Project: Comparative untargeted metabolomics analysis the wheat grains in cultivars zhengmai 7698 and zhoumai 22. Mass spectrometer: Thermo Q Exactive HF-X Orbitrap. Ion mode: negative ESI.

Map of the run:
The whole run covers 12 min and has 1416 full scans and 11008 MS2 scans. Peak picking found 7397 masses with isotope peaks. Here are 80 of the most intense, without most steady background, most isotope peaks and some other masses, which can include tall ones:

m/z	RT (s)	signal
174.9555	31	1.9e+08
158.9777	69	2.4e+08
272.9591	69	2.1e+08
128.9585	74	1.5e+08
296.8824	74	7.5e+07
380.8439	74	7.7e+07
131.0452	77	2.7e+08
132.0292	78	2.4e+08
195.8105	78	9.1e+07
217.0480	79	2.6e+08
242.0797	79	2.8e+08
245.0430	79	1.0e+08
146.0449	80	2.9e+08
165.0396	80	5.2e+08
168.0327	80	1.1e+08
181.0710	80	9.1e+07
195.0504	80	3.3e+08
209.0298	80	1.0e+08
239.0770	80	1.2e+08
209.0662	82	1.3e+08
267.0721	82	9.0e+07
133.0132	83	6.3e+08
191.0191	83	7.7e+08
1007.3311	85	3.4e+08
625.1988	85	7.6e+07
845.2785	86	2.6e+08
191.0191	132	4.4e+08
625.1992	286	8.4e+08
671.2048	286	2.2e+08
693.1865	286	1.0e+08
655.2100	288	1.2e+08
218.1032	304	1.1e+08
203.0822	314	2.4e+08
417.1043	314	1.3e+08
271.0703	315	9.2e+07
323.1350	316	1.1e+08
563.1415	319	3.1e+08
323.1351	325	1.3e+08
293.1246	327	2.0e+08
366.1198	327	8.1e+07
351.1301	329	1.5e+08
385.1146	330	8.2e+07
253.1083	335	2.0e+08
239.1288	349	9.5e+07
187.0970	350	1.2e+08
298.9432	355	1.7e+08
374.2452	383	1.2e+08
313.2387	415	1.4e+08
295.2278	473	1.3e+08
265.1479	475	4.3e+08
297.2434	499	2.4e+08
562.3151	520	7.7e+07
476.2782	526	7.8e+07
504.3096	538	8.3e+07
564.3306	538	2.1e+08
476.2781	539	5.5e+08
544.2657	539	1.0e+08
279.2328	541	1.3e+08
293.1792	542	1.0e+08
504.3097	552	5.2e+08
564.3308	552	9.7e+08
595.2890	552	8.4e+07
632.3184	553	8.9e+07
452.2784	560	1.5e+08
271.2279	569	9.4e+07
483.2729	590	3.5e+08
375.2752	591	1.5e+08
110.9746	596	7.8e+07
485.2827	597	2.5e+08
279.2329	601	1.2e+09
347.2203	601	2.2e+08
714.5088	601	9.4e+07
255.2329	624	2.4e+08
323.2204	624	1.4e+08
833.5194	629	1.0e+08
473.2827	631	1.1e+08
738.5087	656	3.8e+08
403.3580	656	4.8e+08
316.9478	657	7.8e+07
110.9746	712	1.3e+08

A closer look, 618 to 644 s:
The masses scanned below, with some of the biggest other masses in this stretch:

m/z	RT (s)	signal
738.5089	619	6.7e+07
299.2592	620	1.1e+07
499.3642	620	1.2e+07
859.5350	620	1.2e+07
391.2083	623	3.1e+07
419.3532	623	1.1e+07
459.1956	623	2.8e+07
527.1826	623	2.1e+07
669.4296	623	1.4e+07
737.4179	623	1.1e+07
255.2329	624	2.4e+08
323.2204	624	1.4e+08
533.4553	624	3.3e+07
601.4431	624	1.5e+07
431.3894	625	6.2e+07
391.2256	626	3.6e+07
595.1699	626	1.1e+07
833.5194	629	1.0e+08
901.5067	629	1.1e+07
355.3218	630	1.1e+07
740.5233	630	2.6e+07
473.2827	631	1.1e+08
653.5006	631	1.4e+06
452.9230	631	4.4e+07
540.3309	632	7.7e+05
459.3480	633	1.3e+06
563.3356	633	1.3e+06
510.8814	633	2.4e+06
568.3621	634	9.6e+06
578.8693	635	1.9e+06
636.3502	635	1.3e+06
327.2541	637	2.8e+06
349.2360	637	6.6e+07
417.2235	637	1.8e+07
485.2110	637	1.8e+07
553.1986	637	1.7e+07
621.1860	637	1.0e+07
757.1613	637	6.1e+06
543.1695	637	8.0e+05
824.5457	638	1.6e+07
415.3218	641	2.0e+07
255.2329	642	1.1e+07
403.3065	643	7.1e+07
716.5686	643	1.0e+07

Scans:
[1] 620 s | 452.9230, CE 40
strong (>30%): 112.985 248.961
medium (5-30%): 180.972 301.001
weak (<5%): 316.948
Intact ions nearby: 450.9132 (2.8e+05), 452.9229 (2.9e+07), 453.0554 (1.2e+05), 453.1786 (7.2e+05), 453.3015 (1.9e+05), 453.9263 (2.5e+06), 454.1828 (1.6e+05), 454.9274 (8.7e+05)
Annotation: Likely inorganic or metal-containing ion.

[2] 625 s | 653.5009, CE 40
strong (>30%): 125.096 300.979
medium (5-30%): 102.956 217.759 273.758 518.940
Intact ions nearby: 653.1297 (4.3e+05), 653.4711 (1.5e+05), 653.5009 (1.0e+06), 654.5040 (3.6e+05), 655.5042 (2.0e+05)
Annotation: Likely inorganic or metal-containing ion.

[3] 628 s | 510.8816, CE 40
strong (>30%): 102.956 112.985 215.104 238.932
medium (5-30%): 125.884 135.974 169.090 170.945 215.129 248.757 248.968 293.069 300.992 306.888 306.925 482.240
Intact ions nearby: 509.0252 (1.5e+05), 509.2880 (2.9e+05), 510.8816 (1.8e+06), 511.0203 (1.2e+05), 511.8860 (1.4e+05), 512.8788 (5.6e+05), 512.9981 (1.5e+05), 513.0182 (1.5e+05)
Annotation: Likely inorganic or metal-containing ion.

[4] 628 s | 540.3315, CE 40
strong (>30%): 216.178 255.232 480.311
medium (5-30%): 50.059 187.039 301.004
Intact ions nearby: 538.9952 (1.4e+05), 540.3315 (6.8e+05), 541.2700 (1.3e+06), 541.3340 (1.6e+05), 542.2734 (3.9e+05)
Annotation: Tentative composition C25H51NO9P-. Some main peaks are unassigned, so the spectrum may be mixed.

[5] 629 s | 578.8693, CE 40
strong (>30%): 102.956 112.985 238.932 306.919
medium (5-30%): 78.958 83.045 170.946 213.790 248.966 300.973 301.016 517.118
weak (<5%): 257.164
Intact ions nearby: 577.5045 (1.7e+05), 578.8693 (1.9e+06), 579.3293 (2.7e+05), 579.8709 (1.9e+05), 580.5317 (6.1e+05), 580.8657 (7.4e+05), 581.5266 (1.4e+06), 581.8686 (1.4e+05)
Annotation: Likely inorganic or metal-containing ion.

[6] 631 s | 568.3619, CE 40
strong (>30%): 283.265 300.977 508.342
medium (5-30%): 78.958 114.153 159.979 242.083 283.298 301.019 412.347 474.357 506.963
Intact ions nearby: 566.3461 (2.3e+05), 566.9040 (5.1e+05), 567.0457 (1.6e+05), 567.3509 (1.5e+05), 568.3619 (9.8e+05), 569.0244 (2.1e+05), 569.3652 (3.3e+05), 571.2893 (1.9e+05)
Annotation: Ion formula C27H55NO9P-; adduct and structure open. A better scan would help confirm this.

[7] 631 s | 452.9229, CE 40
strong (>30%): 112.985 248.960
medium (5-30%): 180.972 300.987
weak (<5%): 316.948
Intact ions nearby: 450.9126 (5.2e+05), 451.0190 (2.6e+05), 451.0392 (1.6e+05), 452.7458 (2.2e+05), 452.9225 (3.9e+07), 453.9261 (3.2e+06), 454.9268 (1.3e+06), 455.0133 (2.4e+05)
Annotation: Likely inorganic or metal-containing ion.

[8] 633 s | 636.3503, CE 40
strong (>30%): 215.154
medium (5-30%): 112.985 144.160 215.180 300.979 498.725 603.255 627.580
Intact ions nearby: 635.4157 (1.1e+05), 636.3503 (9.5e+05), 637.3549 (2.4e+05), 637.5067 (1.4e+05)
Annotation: Tentative composition C28H56NNaO11P-. This ion alone may not settle the call.

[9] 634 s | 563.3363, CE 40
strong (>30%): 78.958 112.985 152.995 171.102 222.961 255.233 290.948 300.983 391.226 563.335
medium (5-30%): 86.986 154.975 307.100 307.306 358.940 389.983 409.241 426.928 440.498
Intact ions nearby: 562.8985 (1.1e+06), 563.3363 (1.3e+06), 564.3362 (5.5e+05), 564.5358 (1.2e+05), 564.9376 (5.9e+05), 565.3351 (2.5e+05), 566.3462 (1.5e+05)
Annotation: Ion formula C28H52O9P-; adduct and structure open.

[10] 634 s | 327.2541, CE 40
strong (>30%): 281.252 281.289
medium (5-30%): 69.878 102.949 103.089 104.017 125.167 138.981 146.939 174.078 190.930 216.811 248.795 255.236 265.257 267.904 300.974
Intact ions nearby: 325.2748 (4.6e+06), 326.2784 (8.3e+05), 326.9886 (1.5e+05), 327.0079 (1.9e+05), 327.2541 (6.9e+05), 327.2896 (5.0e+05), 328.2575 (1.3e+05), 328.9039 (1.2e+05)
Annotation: Tentative composition C19H35O4-. The spectrum may be mixed.

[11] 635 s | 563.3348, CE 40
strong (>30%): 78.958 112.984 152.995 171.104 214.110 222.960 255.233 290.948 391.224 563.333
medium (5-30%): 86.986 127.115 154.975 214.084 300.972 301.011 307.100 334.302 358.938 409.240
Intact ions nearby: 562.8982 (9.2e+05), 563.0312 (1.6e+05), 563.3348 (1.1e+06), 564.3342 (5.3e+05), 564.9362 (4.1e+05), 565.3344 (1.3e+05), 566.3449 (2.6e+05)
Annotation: Ion formula C28H52O9P-; adduct and structure open.

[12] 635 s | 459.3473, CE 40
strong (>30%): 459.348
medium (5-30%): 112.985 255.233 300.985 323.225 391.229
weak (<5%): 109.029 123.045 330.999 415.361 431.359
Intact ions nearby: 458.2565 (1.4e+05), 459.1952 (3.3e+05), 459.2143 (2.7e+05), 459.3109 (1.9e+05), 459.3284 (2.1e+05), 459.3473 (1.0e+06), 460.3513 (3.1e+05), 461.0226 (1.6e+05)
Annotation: No formula scored well. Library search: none.

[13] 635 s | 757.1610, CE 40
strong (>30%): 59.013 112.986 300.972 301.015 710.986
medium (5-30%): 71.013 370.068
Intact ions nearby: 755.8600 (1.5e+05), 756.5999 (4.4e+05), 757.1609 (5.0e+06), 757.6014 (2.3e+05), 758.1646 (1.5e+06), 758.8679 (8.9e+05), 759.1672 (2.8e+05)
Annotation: No formula scored well. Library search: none.

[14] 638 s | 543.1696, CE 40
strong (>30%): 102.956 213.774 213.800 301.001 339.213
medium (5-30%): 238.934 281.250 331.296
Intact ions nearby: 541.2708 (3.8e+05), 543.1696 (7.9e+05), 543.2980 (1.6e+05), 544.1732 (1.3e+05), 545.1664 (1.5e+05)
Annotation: Tentative composition C28H31O9S-. Some main peaks are unassigned, so the spectrum may be mixed.

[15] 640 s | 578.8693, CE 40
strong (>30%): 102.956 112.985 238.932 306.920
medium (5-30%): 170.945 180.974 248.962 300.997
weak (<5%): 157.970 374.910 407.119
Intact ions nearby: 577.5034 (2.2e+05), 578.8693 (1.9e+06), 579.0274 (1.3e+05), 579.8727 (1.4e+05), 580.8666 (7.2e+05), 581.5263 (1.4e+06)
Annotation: Likely inorganic or metal-containing ion.

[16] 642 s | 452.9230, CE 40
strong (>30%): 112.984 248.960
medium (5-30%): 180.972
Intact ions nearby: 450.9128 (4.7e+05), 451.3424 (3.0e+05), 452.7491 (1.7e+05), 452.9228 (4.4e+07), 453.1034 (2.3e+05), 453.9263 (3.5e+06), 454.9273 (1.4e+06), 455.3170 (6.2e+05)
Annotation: Likely inorganic or metal-containing ion.

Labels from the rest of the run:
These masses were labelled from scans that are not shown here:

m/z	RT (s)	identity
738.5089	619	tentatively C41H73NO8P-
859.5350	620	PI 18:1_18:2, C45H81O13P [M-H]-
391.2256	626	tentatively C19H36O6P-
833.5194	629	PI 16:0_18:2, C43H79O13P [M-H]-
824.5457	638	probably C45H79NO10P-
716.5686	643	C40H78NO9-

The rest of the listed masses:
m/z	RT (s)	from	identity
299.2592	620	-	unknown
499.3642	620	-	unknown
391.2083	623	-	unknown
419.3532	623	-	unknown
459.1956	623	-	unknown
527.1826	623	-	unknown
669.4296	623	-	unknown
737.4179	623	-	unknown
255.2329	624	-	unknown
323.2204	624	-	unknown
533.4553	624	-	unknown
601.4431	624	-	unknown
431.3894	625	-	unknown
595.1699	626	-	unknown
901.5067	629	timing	probably [M-H+HCOONa]- of the molecule that gives 833.5194 (PI 16:0_18:2)
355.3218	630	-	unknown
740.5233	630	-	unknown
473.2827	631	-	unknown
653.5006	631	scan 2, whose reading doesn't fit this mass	unknown
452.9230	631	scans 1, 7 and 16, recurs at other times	probably an inorganic or metal-containing ion (perhaps background, or a peak's tail)
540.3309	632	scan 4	tentatively C25H51NO9P- (the spectrum may be mixed)
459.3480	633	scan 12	unknown
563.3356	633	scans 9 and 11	probably C28H52O9P-
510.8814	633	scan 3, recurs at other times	probably an inorganic or metal-containing ion (perhaps background, or a peak's tail)
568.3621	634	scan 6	probably C27H55NO9P-
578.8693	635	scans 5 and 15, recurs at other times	probably an inorganic or metal-containing ion (perhaps background, or a peak's tail)
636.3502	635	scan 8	tentatively C28H56NNaO11P-
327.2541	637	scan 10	tentatively C19H35O4- (the spectrum may be mixed)
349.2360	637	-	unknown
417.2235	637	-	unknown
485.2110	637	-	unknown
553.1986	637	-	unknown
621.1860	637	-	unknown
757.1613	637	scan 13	unknown
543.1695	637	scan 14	tentatively C28H31O9S- (the spectrum may be mixed)
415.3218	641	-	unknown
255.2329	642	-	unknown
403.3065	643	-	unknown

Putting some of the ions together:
- At 629 s, 2 masses probably come from one molecule, PI 16:0_18:2 (C43H79O13P): 833.5194 [M-H]- and 901.5067 [M-H+HCOONa]-.